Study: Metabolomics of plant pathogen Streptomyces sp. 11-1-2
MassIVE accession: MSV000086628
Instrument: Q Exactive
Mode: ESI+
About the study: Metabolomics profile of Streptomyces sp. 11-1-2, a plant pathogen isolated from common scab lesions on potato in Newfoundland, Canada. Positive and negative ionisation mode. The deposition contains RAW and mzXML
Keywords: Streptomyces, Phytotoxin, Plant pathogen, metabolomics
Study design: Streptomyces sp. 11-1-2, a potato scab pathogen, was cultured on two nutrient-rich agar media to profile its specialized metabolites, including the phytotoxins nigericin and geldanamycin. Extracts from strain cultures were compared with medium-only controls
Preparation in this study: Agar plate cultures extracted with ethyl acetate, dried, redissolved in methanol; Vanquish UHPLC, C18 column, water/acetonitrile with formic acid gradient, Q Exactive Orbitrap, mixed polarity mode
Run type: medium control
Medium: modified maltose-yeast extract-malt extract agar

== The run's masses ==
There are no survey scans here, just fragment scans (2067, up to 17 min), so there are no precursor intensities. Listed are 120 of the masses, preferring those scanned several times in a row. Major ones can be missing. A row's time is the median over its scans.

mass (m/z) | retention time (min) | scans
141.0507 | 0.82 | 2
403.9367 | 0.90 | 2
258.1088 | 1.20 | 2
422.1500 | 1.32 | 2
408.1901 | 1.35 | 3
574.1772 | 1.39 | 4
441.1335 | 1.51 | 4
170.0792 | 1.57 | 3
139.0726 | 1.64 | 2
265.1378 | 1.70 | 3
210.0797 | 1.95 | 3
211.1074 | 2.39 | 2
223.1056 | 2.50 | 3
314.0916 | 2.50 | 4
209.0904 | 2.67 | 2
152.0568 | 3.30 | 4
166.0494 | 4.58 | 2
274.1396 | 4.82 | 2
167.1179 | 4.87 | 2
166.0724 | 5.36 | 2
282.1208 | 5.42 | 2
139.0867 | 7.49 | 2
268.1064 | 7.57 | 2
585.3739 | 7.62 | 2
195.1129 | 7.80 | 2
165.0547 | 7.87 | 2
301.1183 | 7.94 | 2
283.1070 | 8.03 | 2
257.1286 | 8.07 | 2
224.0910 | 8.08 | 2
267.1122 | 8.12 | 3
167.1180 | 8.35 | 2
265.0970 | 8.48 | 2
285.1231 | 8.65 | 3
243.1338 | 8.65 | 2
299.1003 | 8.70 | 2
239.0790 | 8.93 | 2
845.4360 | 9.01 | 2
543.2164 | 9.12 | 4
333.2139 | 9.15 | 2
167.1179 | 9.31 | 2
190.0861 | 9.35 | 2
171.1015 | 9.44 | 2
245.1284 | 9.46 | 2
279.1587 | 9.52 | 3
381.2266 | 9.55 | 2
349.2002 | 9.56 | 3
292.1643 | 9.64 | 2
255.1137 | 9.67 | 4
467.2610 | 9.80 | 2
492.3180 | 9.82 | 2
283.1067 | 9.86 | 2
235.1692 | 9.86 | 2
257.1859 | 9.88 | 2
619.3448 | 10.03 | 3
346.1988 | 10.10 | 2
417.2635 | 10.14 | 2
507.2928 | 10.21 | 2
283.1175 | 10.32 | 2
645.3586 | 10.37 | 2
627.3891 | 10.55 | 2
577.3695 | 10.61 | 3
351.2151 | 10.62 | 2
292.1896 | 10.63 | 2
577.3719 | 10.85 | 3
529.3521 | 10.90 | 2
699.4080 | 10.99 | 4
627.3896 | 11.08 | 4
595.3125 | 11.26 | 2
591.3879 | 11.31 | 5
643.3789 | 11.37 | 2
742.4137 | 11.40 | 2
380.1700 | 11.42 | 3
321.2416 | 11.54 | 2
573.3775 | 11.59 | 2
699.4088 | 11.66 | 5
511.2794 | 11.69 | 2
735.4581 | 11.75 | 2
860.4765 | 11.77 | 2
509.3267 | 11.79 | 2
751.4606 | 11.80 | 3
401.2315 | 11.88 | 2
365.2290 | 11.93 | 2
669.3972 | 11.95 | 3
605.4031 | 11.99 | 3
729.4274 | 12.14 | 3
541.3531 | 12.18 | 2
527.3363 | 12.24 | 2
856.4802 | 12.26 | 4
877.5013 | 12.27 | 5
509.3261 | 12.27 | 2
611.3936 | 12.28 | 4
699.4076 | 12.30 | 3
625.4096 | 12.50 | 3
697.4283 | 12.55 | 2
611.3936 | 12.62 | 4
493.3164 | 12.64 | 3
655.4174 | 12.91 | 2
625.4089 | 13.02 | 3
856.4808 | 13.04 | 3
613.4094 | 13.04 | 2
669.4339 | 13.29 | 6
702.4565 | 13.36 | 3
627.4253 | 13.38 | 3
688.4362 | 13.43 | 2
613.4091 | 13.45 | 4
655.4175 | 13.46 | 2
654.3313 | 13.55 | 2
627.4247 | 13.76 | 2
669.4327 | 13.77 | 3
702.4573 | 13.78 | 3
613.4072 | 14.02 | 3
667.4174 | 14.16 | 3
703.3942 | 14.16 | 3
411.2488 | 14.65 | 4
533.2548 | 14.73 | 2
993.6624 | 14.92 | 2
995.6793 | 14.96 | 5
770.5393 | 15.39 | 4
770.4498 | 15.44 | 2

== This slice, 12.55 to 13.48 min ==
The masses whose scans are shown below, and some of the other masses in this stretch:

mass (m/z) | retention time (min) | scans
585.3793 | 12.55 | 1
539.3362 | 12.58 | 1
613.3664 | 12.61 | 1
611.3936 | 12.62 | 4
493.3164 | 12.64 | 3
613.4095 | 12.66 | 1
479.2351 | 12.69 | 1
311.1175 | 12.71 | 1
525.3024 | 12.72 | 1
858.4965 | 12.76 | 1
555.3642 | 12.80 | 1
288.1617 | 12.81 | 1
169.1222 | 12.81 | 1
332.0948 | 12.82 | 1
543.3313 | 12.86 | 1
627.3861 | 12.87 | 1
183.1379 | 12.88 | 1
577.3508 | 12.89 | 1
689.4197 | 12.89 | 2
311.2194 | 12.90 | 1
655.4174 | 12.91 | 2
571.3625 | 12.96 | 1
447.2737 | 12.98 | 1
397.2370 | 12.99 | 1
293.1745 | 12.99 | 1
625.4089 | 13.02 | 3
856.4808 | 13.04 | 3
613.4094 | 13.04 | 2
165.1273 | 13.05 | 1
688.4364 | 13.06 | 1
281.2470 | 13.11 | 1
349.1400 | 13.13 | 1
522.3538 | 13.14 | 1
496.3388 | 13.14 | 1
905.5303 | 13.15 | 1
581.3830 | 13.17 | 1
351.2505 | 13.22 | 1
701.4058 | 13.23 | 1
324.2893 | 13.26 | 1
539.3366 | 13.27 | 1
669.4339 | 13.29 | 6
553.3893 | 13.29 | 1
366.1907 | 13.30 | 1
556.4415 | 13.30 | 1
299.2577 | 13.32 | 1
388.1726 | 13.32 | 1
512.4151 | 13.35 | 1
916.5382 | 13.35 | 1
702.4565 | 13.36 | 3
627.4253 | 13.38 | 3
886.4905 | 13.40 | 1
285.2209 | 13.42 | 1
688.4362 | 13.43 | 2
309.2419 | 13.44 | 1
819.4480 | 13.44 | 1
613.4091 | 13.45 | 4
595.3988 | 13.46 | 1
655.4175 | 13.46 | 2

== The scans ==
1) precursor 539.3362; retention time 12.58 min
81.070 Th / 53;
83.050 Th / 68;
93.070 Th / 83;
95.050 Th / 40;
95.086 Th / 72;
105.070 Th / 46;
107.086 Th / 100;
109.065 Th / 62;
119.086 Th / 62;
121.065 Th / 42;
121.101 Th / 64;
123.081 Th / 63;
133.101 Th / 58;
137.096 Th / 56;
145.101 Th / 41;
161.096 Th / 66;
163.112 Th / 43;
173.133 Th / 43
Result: Ion formula probably C33H47O6+.
Fragment ions:
173.133: C13H17+
163.112: C11H15O+
161.096: C11H13O+
145.101: C11H13+
137.096: C9H13O+
133.101: C10H13+
123.081: C8H11O+
121.101: C9H13+
121.065: C8H9O+
119.086: C9H11+
109.065: C7H9O+
107.086: C8H11+
105.070: C8H9+
95.086: C7H11+
95.050: C6H7O+
93.070: C7H9+
83.050: C5H7O+
81.070: C6H9+

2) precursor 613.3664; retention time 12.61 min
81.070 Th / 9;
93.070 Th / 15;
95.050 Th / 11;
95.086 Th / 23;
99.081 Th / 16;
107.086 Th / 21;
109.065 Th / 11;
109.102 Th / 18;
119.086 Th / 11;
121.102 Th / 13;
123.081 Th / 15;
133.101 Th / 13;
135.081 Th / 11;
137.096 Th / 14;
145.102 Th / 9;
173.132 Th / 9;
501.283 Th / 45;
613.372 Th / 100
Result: Low-mass fragments fit 145.102 C11H13+, 137.096 C9H13O+, 135.081 C9H11O+, 133.101 C10H13+, 123.081 C8H11O+, 121.102 C9H13+, 119.086 C9H11+, 109.102 C8H13+, 109.065 C7H9O+, 107.086 C8H11+, 99.081 C6H11O+, 95.086 C7H11+, 95.050 C6H7O+, 93.070 C7H9+, 81.070 C6H9+. Candidate ion formulas, none certain: C35H53N2O5S+, score 0.35.

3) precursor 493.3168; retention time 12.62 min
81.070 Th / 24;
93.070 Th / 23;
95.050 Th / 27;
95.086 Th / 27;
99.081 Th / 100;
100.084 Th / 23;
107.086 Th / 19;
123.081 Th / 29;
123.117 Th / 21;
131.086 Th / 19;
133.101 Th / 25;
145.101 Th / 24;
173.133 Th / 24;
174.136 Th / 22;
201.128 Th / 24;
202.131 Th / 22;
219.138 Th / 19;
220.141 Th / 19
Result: Ion formula probably C28H45O7+.
Fragment ions:
219.138: C14H19O2+
201.128: C14H17O+
173.133: C13H17+
145.101: C11H13+
133.101: C10H13+
131.086: C10H11+
123.117: C9H15+
123.081: C8H11O+
107.086: C8H11+
99.081: C6H11O+
95.086: C7H11+
95.050: C6H7O+
93.070: C7H9+
81.070: C6H9+

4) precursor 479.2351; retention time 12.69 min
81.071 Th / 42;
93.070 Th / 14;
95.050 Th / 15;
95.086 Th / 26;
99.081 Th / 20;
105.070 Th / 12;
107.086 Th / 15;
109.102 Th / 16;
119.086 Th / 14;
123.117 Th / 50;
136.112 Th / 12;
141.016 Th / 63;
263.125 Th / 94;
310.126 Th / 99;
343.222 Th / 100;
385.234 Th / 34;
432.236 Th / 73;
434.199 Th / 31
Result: Low-mass fragments fit 136.112 C9H14N+, 123.117 C9H15+, 119.086 C9H11+, 109.102 C8H13+, 107.086 C8H11+, 105.070 C8H9+, 99.081 C6H11O+, 95.086 C7H11+, 95.050 C6H7O+, 93.070 C7H9+, 81.071 C6H9+.

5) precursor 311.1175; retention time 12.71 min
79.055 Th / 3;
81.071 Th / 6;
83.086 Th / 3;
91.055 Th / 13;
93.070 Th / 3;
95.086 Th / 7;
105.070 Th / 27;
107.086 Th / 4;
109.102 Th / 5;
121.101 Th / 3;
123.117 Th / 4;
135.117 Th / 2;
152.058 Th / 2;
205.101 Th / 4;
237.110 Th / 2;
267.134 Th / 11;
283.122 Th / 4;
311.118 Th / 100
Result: Neutral losses: CO to 283.122. Low-mass fragments fit 135.117 C10H15+, 123.117 C9H15+, 121.101 C9H13+, 109.102 C8H13+, 107.086 C8H11+, 105.070 C8H9+, 95.086 C7H11+, 93.070 C7H9+, 91.055 C7H7+, 83.086 C6H11+, 81.071 C6H9+, 79.055 C6H7+. Possible markers: 91.055 (benzyl or tropylium).

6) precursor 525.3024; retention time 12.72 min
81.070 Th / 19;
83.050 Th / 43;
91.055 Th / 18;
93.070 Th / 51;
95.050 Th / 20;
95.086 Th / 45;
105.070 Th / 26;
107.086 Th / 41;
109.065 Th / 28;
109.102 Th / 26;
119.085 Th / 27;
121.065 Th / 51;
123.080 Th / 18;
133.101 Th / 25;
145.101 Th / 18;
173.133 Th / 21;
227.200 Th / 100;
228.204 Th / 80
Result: Low-mass fragments fit 173.133 C13H17+, 145.101 C11H13+, 133.101 C10H13+, 123.080 C8H11O+, 121.065 C8H9O+, 119.085 C9H11+, 109.102 C8H13+, 109.065 C7H9O+, 107.086 C8H11+, 105.070 C8H9+, 95.086 C7H11+, 95.050 C6H7O+, 93.070 C7H9+, 91.055 C7H7+, 83.050 C5H7O+, 81.070 C6H9+. Possible markers: 91.055 (benzyl or tropylium).

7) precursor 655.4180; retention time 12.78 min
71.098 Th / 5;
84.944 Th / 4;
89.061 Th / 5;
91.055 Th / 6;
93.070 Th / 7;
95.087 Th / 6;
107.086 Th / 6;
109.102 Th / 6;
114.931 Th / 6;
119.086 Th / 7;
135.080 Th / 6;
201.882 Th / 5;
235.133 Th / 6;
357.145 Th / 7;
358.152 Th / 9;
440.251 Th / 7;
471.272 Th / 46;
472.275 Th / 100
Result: Low-mass fragments fit 119.086 C9H11+, 109.102 C8H13+, 107.086 C8H11+, 93.070 C7H9+.

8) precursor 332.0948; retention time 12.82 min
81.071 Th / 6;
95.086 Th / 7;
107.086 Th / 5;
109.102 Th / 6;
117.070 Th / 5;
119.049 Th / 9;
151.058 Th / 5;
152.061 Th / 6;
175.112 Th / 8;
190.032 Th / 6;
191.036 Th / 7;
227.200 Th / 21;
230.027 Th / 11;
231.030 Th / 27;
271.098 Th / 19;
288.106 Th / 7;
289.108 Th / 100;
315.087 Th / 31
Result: Low-mass fragments fit 117.070 C9H9+, 109.102 C8H13+, 95.086 C7H11+, 81.071 C6H9+.

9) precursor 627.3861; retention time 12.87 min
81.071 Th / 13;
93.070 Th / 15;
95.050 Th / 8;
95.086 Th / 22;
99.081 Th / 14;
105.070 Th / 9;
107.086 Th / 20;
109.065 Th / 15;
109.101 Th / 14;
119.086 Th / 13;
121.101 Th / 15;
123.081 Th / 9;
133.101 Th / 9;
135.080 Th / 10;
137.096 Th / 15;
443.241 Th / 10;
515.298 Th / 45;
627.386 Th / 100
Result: Low-mass fragments fit 137.096 C9H13O+, 135.080 C9H11O+, 133.101 C10H13+, 123.081 C8H11O+, 121.101 C9H13+, 119.086 C9H11+, 109.101 C8H13+, 109.065 C7H9O+, 107.086 C8H11+, 105.070 C8H9+, 99.081 C6H11O+, 95.086 C7H11+, 95.050 C6H7O+, 93.070 C7H9+, 81.071 C6H9+. Candidate ion formulas, none certain: C30H60O11P+, score 0.27; C32H55N2O10+, score 0.13; C35H56NaO8+, score 0.12.

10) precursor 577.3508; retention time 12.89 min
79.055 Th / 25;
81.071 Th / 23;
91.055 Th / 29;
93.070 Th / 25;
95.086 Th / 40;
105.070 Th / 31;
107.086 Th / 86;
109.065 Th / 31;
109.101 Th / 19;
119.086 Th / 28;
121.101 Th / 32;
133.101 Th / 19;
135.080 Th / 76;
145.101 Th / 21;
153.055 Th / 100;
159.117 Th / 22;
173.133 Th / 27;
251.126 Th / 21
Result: Low-mass fragments fit 173.133 C13H17+, 159.117 C12H15+, 153.055 C8H9O3+, 145.101 C11H13+, 135.080 C9H11O+, 133.101 C10H13+, 121.101 C9H13+, 119.086 C9H11+, 109.101 C8H13+, 109.065 C7H9O+, 107.086 C8H11+, 105.070 C8H9+, 95.086 C7H11+, 93.070 C7H9+, 91.055 C7H7+, 81.071 C6H9+, 79.055 C6H7+. Possible markers: 91.055 (benzyl or tropylium). Candidate ion formulas, none certain: C36H49O6+, score 0.25.

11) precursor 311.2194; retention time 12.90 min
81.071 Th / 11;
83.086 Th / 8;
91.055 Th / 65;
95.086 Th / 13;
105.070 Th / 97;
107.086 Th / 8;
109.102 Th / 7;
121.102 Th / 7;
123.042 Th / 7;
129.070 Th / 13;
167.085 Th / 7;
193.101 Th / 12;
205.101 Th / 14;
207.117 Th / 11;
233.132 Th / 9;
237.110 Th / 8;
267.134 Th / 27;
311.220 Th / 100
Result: Likely formula C16H32O4 ([M+Na]+, ion C16H32NaO4+).
Fragment ions:
311.220: precursor
123.042: C5H8NaO2+ loss of C11H24O2
121.102: C9H13+
109.102: C8H13+
107.086: C8H11+
105.070: C8H9+
95.086: C7H11+
91.055: C7H7+
83.086: C6H11+
81.071: C6H9+

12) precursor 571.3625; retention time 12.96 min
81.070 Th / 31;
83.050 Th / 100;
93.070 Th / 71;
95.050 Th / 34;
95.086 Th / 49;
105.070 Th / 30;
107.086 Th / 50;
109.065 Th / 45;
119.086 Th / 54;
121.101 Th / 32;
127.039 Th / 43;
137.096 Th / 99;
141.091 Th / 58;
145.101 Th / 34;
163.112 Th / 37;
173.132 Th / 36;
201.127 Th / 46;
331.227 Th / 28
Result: Likely formula C34H50O7 ([M+H]+, ion C34H51O7+).
Fragment ions:
331.227: C21H31O3+
201.127: C14H17O+
173.132: C13H17+
163.112: C11H15O+
145.101: C11H13+
141.091: C8H13O2+
137.096: C9H13O+
127.039: C6H7O3+
121.101: C9H13+
119.086: C9H11+
109.065: C7H9O+
107.086: C8H11+
105.070: C8H9+
95.086: C7H11+
95.050: C6H7O+
93.070: C7H9+
83.050: C5H7O+
81.070: C6H9+

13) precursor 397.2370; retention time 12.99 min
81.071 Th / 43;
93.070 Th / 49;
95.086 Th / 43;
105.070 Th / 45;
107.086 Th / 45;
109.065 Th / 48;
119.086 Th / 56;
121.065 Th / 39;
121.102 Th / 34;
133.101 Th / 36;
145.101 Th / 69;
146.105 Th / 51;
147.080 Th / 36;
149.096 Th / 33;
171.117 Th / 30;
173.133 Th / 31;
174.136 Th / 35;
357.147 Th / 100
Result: Ion formula probably C25H33O4+.
Chance of each structure for C25H32O4 [M+H]+:
CC(C=CC=C(C)CCCc1ccoc1)=CCCC(C)C=C1OC(=O)C(C)=C1O (0.11)
CC(=CC1C=C(C)C2CCC(C)C2C12OC(O)=C(C)C2=O)CCCc1ccoc1 (0.09)
CC(=CC=CC1(C)CCCc2ccoc21)CCCC(C)C=C1OC(=O)C(C)=C1O (0.04)
other (0.76)
Fragment ions:
173.133: C13H17+
171.117: C13H15+
149.096: C10H13O+
147.080: C10H11O+
145.101: C11H13+
133.101: C10H13+
121.102: C9H13+
121.065: C8H9O+
119.086: C9H11+
109.065: C7H9O+
107.086: C8H11+
105.070: C8H9+
95.086: C7H11+
93.070: C7H9+
81.071: C6H9+

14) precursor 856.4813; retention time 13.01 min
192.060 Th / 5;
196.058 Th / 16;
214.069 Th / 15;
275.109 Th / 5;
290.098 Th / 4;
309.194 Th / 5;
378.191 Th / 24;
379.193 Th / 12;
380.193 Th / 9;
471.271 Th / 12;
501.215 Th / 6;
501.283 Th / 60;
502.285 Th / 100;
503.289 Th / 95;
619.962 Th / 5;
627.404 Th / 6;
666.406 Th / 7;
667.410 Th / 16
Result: Ion formula probably C45H71NNaO13+.
Chance of each structure for C45H71NO13 [M+Na]+:
CC=CC1OC(O)(C(C)C(O)C(C)C2OC(=O)C(OC)=CC(C)=CC(C)C(O)C(CC)C=C(C)CC(C)=CC=CC2O)CC(OC2CC(O)C(OC(N)=O)C(C)O2)C1C (in silico) (0.07)
CC=CC1OC(O)(C(C)C(O)C(C)C2OC(=O)C(OC)=CC(C)=CC(C)C(O)C(C)C=C(C)CC(C)=CC=CC2OC)CC(OC2CC(O)C(OC(N)=O)C(C)O2)C1C (in silico) (0.05)
other (0.88)
Fragment ions:
667.410: C39H57NO8+•
627.404: C39H56NaO5+
503.289: C28H41NO7+•
502.285: C21H44NO12+
501.283: C27H42NaO7+
501.215: C27H33O9+
471.271: C26H40NaO6+
380.193: C16H30NO9+
379.193: C27H25NO+•
214.069: C7H13NNaO5+
196.058: C7H11NNaO4+

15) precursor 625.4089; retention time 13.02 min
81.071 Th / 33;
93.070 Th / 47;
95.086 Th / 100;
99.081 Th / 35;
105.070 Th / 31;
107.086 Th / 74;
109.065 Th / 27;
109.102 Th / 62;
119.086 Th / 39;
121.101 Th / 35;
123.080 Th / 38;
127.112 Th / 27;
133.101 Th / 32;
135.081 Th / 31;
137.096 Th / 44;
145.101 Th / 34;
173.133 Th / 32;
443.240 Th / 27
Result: Candidate ion formulas, none certain: C38H57O7+, score 0.66. If right, neutral C38H56O7, [M+H]+. If C38H57O7+: assigned ions: 173.133 C13H17+, 145.101 C11H13+, 137.096 C9H13O+, 135.081 C9H11O+, 133.101 C10H13+, 127.112 C8H15O+, 123.080 C8H11O+, 121.101 C9H13+, 119.086 C9H11+, 109.102 C8H13+, 109.065 C7H9O+, 107.086 C8H11+, 105.070 C8H9+, 99.081 C6H11O+, 95.086 C7H11+, 93.070 C7H9+, 81.071 C6H9+.

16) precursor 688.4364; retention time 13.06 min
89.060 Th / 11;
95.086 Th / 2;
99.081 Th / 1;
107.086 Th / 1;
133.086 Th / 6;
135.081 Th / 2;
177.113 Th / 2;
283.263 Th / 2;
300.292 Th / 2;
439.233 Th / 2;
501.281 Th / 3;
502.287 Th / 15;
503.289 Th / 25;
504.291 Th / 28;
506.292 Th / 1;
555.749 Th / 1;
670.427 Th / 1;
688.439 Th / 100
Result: Low-mass fragments fit 135.081 C9H11O+, 133.086 C6H13O3+, 95.086 C7H11+, 89.060 C4H9O2+. Possible markers: 133.086 (polyethylene glycol unit), 89.060 (polyethylene glycol unit).

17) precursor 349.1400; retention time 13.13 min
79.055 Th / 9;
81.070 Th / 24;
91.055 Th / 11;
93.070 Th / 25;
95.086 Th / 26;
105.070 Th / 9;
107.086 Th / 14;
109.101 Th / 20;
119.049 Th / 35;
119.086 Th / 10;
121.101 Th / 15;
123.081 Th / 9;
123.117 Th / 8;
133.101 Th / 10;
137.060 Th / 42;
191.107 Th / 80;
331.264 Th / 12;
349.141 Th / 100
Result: Low-mass fragments fit 133.101 C10H13+, 123.117 C9H15+, 123.081 C8H11O+, 121.101 C9H13+, 119.086 C9H11+, 109.101 C8H13+, 107.086 C8H11+, 105.070 C8H9+, 95.086 C7H11+, 93.070 C7H9+, 91.055 C7H7+, 81.070 C6H9+. Candidate ion formulas, none certain: C17H21N2O6+, score 0.23. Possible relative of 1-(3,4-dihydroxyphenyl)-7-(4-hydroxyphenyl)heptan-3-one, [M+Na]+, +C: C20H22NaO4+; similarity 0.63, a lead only.

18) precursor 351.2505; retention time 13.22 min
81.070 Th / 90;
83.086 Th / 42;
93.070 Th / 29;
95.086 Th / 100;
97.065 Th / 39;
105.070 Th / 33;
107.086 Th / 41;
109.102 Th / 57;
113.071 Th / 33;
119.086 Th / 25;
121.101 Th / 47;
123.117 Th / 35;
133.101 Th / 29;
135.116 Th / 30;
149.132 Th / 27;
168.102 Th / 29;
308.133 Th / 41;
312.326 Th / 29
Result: Low-mass fragments fit 133.101 C10H13+, 123.117 C9H15+, 121.101 C9H13+, 119.086 C9H11+, 113.071 C5H9N2O+, 109.102 C8H13+, 107.086 C8H11+, 105.070 C8H9+, 97.065 C6H9O+, 95.086 C7H11+, 93.070 C7H9+, 83.086 C6H11+, 81.070 C6H9+. Candidate ion formulas, none certain: C17H31N6O2+, score 0.15.

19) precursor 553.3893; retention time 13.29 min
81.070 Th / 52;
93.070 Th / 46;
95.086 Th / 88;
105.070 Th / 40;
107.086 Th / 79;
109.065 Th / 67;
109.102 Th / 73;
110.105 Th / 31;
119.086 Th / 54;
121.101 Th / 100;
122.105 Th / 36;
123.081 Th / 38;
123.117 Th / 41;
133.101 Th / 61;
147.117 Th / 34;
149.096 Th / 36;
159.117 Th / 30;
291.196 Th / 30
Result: Ion formula probably C35H53O5+.
Fragment ions:
291.196: C18H27O3+
159.117: C12H15+
149.096: C10H13O+
147.117: C11H15+
133.101: C10H13+
123.117: C9H15+
123.081: C8H11O+
121.101: C9H13+
119.086: C9H11+
109.102: C8H13+
109.065: C7H9O+
107.086: C8H11+
105.070: C8H9+
95.086: C7H11+
93.070: C7H9+
81.070: C6H9+

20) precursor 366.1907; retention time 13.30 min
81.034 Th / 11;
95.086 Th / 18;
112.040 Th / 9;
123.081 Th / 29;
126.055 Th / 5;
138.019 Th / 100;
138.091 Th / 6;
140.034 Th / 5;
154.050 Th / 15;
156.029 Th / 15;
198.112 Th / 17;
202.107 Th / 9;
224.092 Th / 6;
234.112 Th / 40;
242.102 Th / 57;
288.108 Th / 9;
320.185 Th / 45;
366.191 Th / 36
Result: Tentatively Harzianic acid, CCCC=CC=CC(O)=C1C(=O)C(CC(O)(C(=O)O)C(C)C)N(C)C1=O or a related isomer (C19H27NO6, [M+H]+).
Chance of each structure for C19H27NO6 [M+H]+:
Harzianic acid, CCCC=CC=CC(O)=C1C(=O)C(CC(O)(C(=O)O)C(C)C)N(C)C1=O (0.27)
other (0.73)
Fragment ions:
366.191: precursor
320.185: C18H26NO4+ loss of CH2O2
242.102: C11H16NO5+ loss of C8H12O
234.112: C13H16NO3+ loss of C6H12O3
224.092: C11H14NO4+ loss of C8H14O2
202.107: C9H16NO4+ loss of C10H12O2
198.112: C10H16NO3+ loss of C9H12O3
156.029: C6H6NO4+
154.050: C7H8NO3+
140.034: C6H6NO3+
138.091: C8H12NO+
138.019: C6H4NO3+
126.055: C6H8NO2+
123.081: C8H11O+
112.040: C5H6NO2+
95.086: C7H11+
81.034: C5H5O+

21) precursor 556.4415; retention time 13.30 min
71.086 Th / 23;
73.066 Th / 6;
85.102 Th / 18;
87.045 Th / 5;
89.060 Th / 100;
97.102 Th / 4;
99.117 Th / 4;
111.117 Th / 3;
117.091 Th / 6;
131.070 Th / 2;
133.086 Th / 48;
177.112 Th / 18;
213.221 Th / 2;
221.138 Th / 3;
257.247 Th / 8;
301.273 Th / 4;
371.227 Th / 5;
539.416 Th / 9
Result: Tentatively Octaethylene glycol monododecyl ether, CCCCCCCCCCCCOCCOCCOCCOCCOCCOCCOCCOCCO or a related isomer (C28H58O9, [M+NH4]+). Class: Organooxygen compounds.
Fragment ions:
539.416: C28H59O9+ loss of NH3
371.227: C16H35O9+ loss of C12H27N
301.273: C18H37O3+
257.247: C16H33O2+
177.112: C8H17O4+
133.086: C6H13O3+
117.091: C6H13O2+
97.102: C7H13+
89.060: C4H9O2+
87.045: C4H7O2+
85.102: C6H13+
73.066: C4H9O+
71.086: C5H11+

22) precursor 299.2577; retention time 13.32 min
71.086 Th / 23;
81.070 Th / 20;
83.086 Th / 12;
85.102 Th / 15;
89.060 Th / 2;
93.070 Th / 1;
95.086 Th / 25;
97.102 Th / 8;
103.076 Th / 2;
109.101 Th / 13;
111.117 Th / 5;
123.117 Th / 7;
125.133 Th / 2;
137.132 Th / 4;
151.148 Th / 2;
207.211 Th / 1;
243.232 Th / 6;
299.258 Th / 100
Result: Tentatively the lipid MG 15:0 (C18H36O4, [M+H-H2O]+).
Fragment ions:
299.258: precursor
243.232: C15H31O2+ loss of C3H4O
207.211: C15H27+ loss of C3H8O3
151.148: C11H19+ loss of C7H16O3
137.132: C10H17+ loss of C8H18O3
125.133: C9H17+ loss of C9H18O3
123.117: C9H15+ loss of C9H20O3
111.117: C8H15+ loss of C10H20O3
109.101: C8H13+ loss of C10H22O3
103.076: C5H11O2+ loss of C13H24O
97.102: C7H13+
95.086: C7H11+
93.070: C7H9+
85.102: C6H13+
83.086: C6H11+
81.070: C6H9+
71.086: C5H11+

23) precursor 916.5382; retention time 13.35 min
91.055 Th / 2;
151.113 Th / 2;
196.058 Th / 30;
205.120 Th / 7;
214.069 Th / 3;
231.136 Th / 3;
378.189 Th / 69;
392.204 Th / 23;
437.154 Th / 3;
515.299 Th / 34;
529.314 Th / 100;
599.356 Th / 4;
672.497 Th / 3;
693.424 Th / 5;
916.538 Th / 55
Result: Ion formula probably C48H79NNaO14+.
Fragment ions:
916.538: precursor
693.424: C38H61O11+
599.356: C33H52NaO8+
529.314: C29H46NaO7+
515.299: C28H44NaO7+
392.204: C19H31NNaO6+
378.189: C18H29NNaO6+
205.120: C11H18NaO2+
196.058: C7H11NNaO4+

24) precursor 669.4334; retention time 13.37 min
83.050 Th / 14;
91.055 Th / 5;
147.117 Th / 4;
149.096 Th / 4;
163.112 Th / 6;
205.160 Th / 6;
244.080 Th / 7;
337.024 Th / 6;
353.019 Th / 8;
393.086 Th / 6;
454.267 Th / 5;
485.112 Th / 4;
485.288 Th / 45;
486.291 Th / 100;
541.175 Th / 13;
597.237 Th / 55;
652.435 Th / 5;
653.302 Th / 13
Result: Low-mass fragments fit 163.112 C11H15O+, 83.050 C5H7O+.

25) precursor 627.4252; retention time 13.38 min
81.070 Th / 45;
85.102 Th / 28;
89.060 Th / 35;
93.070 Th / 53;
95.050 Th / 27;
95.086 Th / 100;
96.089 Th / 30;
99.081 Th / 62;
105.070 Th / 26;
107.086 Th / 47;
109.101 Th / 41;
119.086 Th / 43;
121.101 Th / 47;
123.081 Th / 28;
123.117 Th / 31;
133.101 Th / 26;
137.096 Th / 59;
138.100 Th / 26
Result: Candidate ion formulas, none certain: C38H59O7+, score 0.78. If right, neutral C38H58O7, [M+H]+. If C38H59O7+: assigned ions: 137.096 C9H13O+, 133.101 C10H13+, 123.117 C9H15+, 123.081 C8H11O+, 121.101 C9H13+, 119.086 C9H11+, 109.101 C8H13+, 107.086 C8H11+, 105.070 C8H9+, 99.081 C6H11O+, 95.086 C7H11+, 95.050 C6H7O+, 93.070 C7H9+, 85.102 C6H13+, 81.070 C6H9+. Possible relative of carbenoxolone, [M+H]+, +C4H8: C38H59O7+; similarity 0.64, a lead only.

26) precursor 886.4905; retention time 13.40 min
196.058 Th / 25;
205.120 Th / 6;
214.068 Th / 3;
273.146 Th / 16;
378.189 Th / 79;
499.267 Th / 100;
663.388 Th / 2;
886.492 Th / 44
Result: Likely formula C46H73NO14 ([M+Na]+, ion C46H73NNaO14+). Class: Macrolides and analogues.
Chance of each structure for C46H73NO14 [M+Na]+:
CC=CC1OC(O)(C(C)C(O)C(C)C2OC(=O)C(OC)=CC(C)=CC(C)C(O)C(CC)C(=O)C(C)CC(C)=CC=CC2OC)CC(OC2CC(O)C(OC(N)=O)C(C)O2)C1C (in silico) (0.16)
other (0.84)
Fragment ions:
886.492: precursor
499.267: C27H40NaO7+
378.189: C18H29NNaO6+
273.146: C15H22NaO3+
205.120: C11H18NaO2+
196.058: C7H11NNaO4+

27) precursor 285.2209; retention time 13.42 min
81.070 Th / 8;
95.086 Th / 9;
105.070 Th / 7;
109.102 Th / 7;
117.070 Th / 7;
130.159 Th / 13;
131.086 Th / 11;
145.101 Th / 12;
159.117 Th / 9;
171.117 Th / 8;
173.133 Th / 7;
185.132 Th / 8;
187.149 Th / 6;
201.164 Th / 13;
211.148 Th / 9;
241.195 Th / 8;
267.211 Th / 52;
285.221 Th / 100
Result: Tentatively the lipid FA 20:5 (C20H30O2, [M+H-H2O]+).
Fragment ions:
285.221: precursor
267.211: C20H27+ loss of H2O
241.195: C18H25+ loss of C2H4O
211.148: C16H19+ loss of C4H10O
201.164: C15H21+ loss of C5H8O
187.149: C14H19+ loss of C6H10O
185.132: C14H17+ loss of C6H12O
173.133: C13H17+ loss of C7H12O
171.117: C13H15+ loss of C7H14O
159.117: C12H15+ loss of C8H14O
145.101: C11H13+ loss of C9H16O
131.086: C10H11+ loss of C10H18O
117.070: C9H9+ loss of C11H20O
109.102: C8H13+ loss of C12H16O
105.070: C8H9+ loss of C12H20O
95.086: C7H11+ loss of C13H18O
81.070: C6H9+

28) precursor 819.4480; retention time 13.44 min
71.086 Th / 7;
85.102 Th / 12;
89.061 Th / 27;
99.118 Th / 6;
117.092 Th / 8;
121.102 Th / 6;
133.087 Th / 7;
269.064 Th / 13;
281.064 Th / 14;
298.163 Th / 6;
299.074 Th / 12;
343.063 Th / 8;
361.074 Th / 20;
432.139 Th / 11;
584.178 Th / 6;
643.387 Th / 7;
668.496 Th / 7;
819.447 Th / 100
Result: Low-mass fragments fit 133.087 C6H13O3+, 85.102 C6H13+, 71.086 C5H11+. Possible markers: 133.087 (polyethylene glycol unit).

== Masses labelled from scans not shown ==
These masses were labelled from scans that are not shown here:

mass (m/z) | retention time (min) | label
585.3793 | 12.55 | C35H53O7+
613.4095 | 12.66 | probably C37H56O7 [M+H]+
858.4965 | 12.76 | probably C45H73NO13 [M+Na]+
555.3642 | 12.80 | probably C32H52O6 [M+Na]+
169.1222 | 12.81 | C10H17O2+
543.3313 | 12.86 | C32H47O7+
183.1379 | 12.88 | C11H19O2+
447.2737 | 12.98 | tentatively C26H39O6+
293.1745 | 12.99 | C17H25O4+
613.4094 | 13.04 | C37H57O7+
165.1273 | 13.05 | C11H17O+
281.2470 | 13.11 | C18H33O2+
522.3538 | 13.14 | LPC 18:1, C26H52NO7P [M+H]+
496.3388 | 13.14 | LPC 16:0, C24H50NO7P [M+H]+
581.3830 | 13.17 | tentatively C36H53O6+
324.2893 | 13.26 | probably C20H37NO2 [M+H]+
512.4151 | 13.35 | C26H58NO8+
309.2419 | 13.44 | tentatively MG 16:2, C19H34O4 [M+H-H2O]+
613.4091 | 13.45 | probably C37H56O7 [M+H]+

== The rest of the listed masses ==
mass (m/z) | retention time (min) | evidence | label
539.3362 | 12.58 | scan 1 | tentatively C33H47O6+
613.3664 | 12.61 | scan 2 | unknown
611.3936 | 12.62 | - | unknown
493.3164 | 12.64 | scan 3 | tentatively C28H45O7+
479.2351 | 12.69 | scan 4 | unknown
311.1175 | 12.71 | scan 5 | unknown
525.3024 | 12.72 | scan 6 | unknown
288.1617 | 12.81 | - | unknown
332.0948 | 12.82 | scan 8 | unknown
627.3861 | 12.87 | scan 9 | unknown
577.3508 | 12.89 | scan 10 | unknown
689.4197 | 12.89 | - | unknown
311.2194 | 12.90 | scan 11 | probably C16H32O4 [M+Na]+
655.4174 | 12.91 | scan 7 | unknown
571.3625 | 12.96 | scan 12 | probably C34H50O7 [M+H]+
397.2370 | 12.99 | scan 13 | tentatively C25H33O4+
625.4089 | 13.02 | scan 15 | unknown
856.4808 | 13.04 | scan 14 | tentatively C45H71NNaO13+
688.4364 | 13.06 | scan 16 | unknown
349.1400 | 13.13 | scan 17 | unknown
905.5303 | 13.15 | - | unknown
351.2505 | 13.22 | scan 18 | unknown
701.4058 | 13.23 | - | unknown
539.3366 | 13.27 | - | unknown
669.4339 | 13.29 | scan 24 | unknown
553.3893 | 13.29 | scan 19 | tentatively C35H53O5+
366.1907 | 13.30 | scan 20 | tentatively Harzianic acid or an isomer, C19H27NO6 [M+H]+
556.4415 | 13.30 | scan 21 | tentatively Octaethylene glycol monododecyl ether or an isomer, C28H58O9 [M+NH4]+, usually a lab contaminant
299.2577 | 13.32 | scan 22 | tentatively MG 15:0, C18H36O4 [M+H-H2O]+
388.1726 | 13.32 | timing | probably [M+Na]+ of the molecule that gives 366.1907 (tentatively Harzianic acid or an isomer)
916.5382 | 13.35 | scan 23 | tentatively C48H79NNaO14+
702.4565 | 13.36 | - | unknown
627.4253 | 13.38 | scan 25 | unknown
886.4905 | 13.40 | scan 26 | probably C46H73NO14 [M+Na]+
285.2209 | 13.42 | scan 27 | tentatively FA 20:5, C20H30O2 [M+H-H2O]+
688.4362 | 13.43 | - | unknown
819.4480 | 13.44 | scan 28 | unknown
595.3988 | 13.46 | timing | probably [M+H-H2O]+ of the molecule that gives 613.4091 (C37H56O7)
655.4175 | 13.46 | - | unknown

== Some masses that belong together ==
- At 13.30 min, 2 masses probably come from one molecule, tentatively Harzianic acid or an isomer (C19H27NO6): 366.1907 [M+H]+ and 388.1726 [M+Na]+.
- At 13.45 min, 2 masses probably come from one molecule, C37H56O7: 613.4091 [M+H]+ and 595.3988 [M+H-H2O]+.